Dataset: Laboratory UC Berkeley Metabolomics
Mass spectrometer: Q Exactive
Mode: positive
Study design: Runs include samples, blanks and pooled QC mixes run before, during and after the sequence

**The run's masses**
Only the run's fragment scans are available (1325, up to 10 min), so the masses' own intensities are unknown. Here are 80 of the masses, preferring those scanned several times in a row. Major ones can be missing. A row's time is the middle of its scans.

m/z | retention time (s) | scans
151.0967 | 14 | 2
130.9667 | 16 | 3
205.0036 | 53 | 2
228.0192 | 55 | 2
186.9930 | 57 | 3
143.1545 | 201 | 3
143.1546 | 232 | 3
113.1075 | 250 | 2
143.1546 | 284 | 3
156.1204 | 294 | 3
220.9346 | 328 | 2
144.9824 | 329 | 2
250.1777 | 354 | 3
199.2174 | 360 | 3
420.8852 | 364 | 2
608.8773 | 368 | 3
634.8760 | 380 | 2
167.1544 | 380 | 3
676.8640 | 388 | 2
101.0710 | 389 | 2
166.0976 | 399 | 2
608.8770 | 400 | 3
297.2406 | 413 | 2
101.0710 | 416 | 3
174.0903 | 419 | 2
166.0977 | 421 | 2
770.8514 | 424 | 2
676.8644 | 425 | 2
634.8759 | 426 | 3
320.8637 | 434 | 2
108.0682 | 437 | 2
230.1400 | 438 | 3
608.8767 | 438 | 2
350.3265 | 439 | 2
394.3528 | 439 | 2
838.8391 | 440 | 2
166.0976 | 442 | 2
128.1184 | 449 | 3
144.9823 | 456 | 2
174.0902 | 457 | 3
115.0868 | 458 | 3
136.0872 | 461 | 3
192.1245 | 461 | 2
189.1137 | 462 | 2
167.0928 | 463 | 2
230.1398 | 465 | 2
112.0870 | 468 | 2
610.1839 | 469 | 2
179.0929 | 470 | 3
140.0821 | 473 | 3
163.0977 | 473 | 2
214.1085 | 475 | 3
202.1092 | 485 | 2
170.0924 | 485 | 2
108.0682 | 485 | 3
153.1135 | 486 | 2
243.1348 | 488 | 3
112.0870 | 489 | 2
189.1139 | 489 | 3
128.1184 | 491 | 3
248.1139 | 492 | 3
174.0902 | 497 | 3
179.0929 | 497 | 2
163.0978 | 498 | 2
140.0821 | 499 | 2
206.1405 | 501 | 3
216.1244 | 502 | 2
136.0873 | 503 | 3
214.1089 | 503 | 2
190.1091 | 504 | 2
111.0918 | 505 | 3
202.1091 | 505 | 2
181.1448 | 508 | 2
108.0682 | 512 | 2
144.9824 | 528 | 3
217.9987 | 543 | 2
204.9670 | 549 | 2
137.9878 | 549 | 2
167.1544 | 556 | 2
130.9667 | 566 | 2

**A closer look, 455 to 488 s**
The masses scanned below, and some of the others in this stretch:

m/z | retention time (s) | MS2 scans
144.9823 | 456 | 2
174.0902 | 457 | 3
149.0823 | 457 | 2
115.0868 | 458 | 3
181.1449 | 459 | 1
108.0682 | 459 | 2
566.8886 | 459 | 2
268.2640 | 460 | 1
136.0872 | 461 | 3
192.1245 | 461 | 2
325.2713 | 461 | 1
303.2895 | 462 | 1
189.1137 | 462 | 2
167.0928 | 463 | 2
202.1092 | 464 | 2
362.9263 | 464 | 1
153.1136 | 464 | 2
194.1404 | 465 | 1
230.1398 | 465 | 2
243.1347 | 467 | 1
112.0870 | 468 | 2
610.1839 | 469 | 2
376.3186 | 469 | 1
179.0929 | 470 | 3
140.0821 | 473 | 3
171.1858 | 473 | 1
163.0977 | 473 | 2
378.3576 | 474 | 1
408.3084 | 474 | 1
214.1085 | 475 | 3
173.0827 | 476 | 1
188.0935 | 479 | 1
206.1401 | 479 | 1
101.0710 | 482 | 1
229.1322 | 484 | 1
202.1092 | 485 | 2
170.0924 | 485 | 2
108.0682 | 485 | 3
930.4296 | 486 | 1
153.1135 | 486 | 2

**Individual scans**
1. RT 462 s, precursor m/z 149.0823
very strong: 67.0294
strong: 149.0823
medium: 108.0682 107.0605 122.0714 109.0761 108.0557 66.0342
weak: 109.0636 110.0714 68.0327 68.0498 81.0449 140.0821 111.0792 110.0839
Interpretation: C7H9N4+; most likely C7H8N4 as [M+H]+. No structure assigned.
Possible structures for C7H8N4 [M+H]+ (probability):
(2,6-dimethylpyrimidin-4-yl)cyanamide, Cc1cc(NC#N)nc(C)n1 (0.40)
(4,6-Dimethylpyrimidin-2-yl)cyanamide, Cc1cc(C)nc(NC#N)n1 (0.14)
5,7-dimethyl-[1,2,4]triazolo[1,5-a]pyrimidine, Cc1cc(C)n2ncnc2n1 (0.10)
something else (0.36)
Peak formulas, by exact mass:
m/z 66.0342 C4H4N+ (C3H5N3 lost)
m/z 67.0294 C3H3N2+ (C4H6N2 lost)
m/z 107.0605 C6H7N2+ (CH2N2 lost)
m/z 108.0557 C5H6N3+ (C2H3N lost)
m/z 108.0682 C6H8N2+•
m/z 109.0761 C6H9N2+ (CN2 lost)
m/z 122.0714 C6H8N3+ (HCN lost)
m/z 149.0823 C7H9N4+ (precursor)

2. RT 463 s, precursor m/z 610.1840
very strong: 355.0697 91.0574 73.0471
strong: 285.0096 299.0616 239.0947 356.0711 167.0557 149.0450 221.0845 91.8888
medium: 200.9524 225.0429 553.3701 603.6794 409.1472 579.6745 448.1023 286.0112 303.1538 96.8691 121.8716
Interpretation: Likely siloxane background ion.

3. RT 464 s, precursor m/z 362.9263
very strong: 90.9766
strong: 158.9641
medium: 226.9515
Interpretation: Likely salt cluster ion.

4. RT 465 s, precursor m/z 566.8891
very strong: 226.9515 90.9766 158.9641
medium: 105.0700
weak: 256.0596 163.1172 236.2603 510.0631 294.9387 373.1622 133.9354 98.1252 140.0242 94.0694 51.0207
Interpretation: Likely salt cluster ion.

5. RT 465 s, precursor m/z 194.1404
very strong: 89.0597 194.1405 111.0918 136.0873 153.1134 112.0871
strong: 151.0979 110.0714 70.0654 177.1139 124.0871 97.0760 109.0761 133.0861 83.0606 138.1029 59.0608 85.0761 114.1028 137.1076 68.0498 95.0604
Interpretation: The ion is C9H16N5+. Another ion of the same compound would help confirm this.
Peak formulas, by exact mass:
m/z 59.0608 C2H7N2+ (C7H9N3 lost)
m/z 68.0498 C4H6N+ (C5H10N4 lost)
m/z 70.0654 C4H8N+ (C5H8N4 lost)
m/z 83.0606 C4H7N2+ (C5H9N3 lost)
m/z 85.0761 C4H9N2+ (C5H7N3 lost)
m/z 95.0604 C5H7N2+ (C4H9N3 lost)
m/z 97.0760 C5H9N2+ (C4H7N3 lost)
m/z 109.0761 C6H9N2+ (C3H7N3 lost)
m/z 110.0714 C5H8N3+ (C4H8N2 lost)
m/z 111.0918 C6H11N2+ (C3H5N3 lost)
m/z 112.0871 C5H10N3+ (C4H6N2 lost)
m/z 114.1028 C5H12N3+ (C4H4N2 lost)
m/z 124.0871 C6H10N3+ (C3H6N2 lost)
m/z 136.0873 C7H10N3+ (C2H6N2 lost)
m/z 137.1076 C8H13N2+ (CH3N3 lost)
m/z 138.1029 C7H12N3+ (C2H4N2 lost)
m/z 151.0979 C7H11N4+ (C2H5N lost)
m/z 153.1134 C7H13N4+ (C2H3N lost)
m/z 194.1405 C9H16N5+ (precursor)

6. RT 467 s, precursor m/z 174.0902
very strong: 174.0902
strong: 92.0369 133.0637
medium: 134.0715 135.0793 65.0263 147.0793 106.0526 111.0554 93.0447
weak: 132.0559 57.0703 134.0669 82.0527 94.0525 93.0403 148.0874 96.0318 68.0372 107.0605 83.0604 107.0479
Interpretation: Losses from the precursor: HCN to 147.0793. By mass alone: 134.0715 C7H8N3+, 132.0559 C7H6N3+, 57.0703 C4H9+.

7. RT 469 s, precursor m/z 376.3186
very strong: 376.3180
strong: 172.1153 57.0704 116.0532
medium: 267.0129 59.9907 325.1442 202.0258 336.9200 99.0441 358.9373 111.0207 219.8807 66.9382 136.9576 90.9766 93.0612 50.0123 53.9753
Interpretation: The ion is C22H43NNaO2+. Another ion of the same compound would help confirm this.

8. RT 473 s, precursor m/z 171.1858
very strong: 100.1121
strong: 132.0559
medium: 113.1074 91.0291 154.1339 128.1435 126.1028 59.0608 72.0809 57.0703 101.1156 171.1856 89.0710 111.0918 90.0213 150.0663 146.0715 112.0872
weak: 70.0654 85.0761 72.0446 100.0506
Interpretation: C10H23N2+; most likely C10H22N2 as [M+H]+. No structure assigned.
Peak formulas, by exact mass:
m/z 57.0703 C4H9+ (C6H14N2 lost)
m/z 59.0608 C2H7N2+ (C8H16 lost)
m/z 72.0809 C4H10N+ (C6H13N lost)
m/z 100.1121 C6H14N+ (C4H9N lost)
m/z 113.1074 C6H13N2+ (C4H10 lost)
m/z 128.1435 C8H18N+ (C2H5N lost)
m/z 171.1856 C10H23N2+ (precursor)

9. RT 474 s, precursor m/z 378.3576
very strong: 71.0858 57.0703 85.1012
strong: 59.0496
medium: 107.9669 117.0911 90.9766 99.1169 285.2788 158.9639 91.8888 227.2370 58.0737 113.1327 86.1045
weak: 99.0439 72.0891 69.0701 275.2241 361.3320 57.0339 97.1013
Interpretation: [M+NH4]+ of C21H44O4; a weak lead is 1-[1-(1-dodecoxypropan-2-yloxy)propan-2-yloxy]propan-2-ol, CCCCCCCCCCCCOCC(C)OCC(C)OCC(C)O or something close to it. Class: Organooxygen compounds.
Peak formulas, by exact mass:
m/z 57.0703 C4H9+
m/z 59.0496 C3H7O+
m/z 71.0858 C5H11+
m/z 85.1012 C6H13+
m/z 99.1169 C7H15+
m/z 113.1327 C8H17+
m/z 117.0911 C6H13O2+
m/z 285.2788 C18H37O2+

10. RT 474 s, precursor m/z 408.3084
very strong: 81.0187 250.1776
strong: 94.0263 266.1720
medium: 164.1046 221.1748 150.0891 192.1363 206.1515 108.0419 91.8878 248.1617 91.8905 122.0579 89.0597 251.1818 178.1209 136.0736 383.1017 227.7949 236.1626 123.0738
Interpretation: Ranked ion formulas (unconfirmed): C22H43NNaO4+ 0.09. By mass alone: 89.0597 C4H9O2+.

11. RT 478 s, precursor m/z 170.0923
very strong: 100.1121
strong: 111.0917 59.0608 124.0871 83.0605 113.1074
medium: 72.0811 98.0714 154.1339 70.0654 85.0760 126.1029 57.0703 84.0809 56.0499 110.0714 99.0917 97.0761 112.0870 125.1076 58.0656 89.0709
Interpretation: C7H12N3O2+; most likely C7H11N3O2 as [M+H]+. No structure assigned.
Possible structures (probability):
1-Methyl-L-histidine, Cn1cnc(CC(N)C(=O)O)c1 as [M+H]+ (0.06)
3-methylhistidine, C[n+]1c[nH]cc1CC(N)C(=O)O as [M+H]+ (0.06)
2-(1H-imidazol-5-ylmethylamino)propanoic acid, CC(NCc1cnc[nH]1)C(=O)O as [M+H]+ (0.04)
something else (0.84)
Peak formulas, by exact mass:
m/z 56.0499 C3H6N+ (C4H6N2O2 lost)
m/z 57.0703 C4H9+ (C3H3N3O2 lost)
m/z 58.0656 C3H8N+ (C4H4N2O2 lost)
m/z 59.0608 C2H7N2+ (C5H5NO2 lost)
m/z 70.0654 C4H8N+ (C3H4N2O2 lost)
m/z 72.0811 C4H10N+ (C3H2N2O2 lost)
m/z 83.0605 C4H7N2+ (C3H5NO2 lost)
m/z 84.0809 C5H10N+ (C2H2N2O2 lost)
m/z 85.0760 C4H9N2+ (C3H3NO2 lost)
m/z 89.0709 C3H9N2O+ (C4H3NO lost)
m/z 97.0761 C5H9N2+ (C2H3NO2 lost)
m/z 98.0714 C4H8N3+ (C3H4O2 lost)
m/z 99.0917 C5H11N2+ (C2HNO2 lost)
m/z 110.0714 C5H8N3+ (C2H4O2 lost)
m/z 111.0917 C6H11N2+ (CHNO2 lost)
m/z 112.0870 C5H10N3+ (C2H2O2 lost)
m/z 124.0871 C6H10N3+ (CH2O2 lost)
m/z 126.1029 C6H12N3+ (CO2 lost)

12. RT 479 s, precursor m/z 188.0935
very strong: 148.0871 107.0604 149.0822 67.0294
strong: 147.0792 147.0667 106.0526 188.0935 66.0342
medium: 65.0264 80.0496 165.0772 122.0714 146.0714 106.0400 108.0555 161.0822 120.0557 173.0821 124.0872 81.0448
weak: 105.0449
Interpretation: Tentative composition C9H10N5+. This spectrum alone may not be enough to confirm it.
Peak formulas, by exact mass:
m/z 66.0342 C4H4N+ (C5H6N4 lost)
m/z 67.0294 C3H3N2+ (C6H7N3 lost)
m/z 80.0496 C5H6N+ (C4H4N4 lost)
m/z 81.0448 C4H5N2+ (C5H5N3 lost)
m/z 106.0400 C5H4N3+ (C4H6N2 lost)
m/z 106.0526 C6H6N2+•
m/z 107.0604 C6H7N2+ (C3H3N3 lost)
m/z 120.0557 C6H6N3+ (C3H4N2 lost)
m/z 122.0714 C6H8N3+ (C3H2N2 lost)
m/z 146.0714 C8H8N3+ (CH2N2 lost)
m/z 147.0667 C7H7N4+ (C2H3N lost)
m/z 147.0792 C8H9N3+•
m/z 148.0871 C8H10N3+ (CN2 lost)
m/z 149.0822 C7H9N4+ (C2HN lost)
m/z 161.0822 C8H9N4+ (HCN lost)
m/z 188.0935 C9H10N5+ (precursor)

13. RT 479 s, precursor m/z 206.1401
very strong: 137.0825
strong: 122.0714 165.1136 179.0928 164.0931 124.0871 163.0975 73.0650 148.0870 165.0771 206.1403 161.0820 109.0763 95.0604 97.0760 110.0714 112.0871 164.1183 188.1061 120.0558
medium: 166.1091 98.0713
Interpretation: Tentative composition C10H16N5+.
Peak formulas, by exact mass:
m/z 95.0604 C5H7N2+ (C5H9N3 lost)
m/z 97.0760 C5H9N2+ (C5H7N3 lost)
m/z 98.0713 C4H8N3+ (C6H8N2 lost)
m/z 109.0763 C6H9N2+ (C4H7N3 lost)
m/z 110.0714 C5H8N3+ (C5H8N2 lost)
m/z 112.0871 C5H10N3+ (C5H6N2 lost)
m/z 120.0558 C6H6N3+ (C4H10N2 lost)
m/z 122.0714 C6H8N3+ (C4H8N2 lost)
m/z 124.0871 C6H10N3+ (C4H6N2 lost)
m/z 137.0825 C6H9N4+ (C4H7N lost)
m/z 148.0870 C8H10N3+ (C2H6N2 lost)
m/z 161.0820 C8H9N4+ (C2H7N lost)
m/z 163.0975 C8H11N4+ (C2H5N lost)
m/z 164.0931 C7H10N5+ (C3H6 lost)
m/z 164.1183 C9H14N3+ (CH2N2 lost)
m/z 165.1136 C8H13N4+ (C2H3N lost)
m/z 166.1091 C7H12N5+ (C3H4 lost)
m/z 188.1061 C10H12N4+•
m/z 206.1403 C10H16N5+ (precursor)

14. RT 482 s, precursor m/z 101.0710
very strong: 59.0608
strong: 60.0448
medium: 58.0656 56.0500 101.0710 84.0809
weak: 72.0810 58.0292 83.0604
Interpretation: C4H9N2O+; most likely C4H8N2O as [M+H]+. No structure assigned.
Peak formulas, by exact mass:
m/z 56.0500 C3H6N+ (CH3NO lost)
m/z 58.0656 C3H8N+ (HNCO lost)
m/z 59.0608 C2H7N2+ (C2H2O lost)
m/z 60.0448 C2H6NO+ (C2H3N lost)
m/z 101.0710 C4H9N2O+ (precursor)

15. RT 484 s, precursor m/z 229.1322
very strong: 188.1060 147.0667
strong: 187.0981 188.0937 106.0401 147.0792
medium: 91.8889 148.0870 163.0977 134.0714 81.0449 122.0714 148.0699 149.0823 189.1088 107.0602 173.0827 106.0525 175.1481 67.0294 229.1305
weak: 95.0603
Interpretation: By mass alone: 107.0602 C6H7N2+, 81.0449 C4H5N2+.

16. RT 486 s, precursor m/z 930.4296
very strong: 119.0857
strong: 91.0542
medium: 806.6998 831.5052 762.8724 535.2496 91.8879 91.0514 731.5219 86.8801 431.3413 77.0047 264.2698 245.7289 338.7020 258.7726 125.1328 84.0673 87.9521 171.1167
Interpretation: By mass alone: 171.1167 C13H15+, 125.1328 C9H17+, 119.0857 C9H11+, 91.0542 C7H7+. Possible markers: 91.0542 (benzyl or tropylium).

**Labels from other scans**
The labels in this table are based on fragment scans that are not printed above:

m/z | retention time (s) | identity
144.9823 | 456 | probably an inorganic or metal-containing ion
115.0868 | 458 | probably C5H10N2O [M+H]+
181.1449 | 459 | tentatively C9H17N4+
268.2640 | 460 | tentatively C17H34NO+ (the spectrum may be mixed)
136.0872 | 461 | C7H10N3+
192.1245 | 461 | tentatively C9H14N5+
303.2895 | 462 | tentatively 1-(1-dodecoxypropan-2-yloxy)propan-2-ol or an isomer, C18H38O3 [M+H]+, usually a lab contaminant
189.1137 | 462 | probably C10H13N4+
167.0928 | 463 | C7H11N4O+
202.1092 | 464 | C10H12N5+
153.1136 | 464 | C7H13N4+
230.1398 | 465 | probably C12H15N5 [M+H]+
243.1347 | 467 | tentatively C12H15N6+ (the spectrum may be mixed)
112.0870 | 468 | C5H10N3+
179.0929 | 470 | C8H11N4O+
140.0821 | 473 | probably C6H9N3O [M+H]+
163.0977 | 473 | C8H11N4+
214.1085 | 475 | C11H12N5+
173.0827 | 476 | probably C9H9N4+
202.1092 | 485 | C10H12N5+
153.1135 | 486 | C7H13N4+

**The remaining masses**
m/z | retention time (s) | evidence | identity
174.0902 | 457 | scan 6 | unknown
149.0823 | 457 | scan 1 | probably C7H8N4 [M+H]+
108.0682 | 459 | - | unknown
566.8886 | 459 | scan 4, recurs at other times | probably a salt cluster ion (perhaps background, or a peak's tail)
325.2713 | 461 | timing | probably [M+Na]+ of the molecule that gives 303.2895 (tentatively 1-(1-dodecoxypropan-2-yloxy)propan-2-ol or an isomer), usually a lab contaminant
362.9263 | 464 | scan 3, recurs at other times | probably a salt cluster ion (perhaps background, or a peak's tail)
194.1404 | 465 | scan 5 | probably C9H16N5+
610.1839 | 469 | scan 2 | probably a siloxane background ion
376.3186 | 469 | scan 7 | probably C22H43NNaO2+
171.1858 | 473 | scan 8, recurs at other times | probably C10H22N2 [M+H]+ (perhaps background, or a peak's tail)
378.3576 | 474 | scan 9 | tentatively 1-[1-(1-dodecoxypropan-2-yloxy)propan-2-yloxy]propan-2-ol or an isomer, C21H44O4 [M+NH4]+, usually a lab contaminant
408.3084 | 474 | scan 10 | unknown
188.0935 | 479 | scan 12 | tentatively C9H10N5+
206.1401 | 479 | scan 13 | tentatively C10H16N5+
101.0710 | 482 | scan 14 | probably C4H8N2O [M+H]+
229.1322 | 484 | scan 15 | unknown
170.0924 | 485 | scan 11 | probably C7H11N3O2 [M+H]+
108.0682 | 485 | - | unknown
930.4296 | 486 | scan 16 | unknown

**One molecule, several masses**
- At 462 s, 2 masses probably come from one molecule, tentatively 1-(1-dodecoxypropan-2-yloxy)propan-2-ol or an isomer (C18H38O3), usually a lab contaminant: 303.2895 [M+H]+ and 325.2713 [M+Na]+.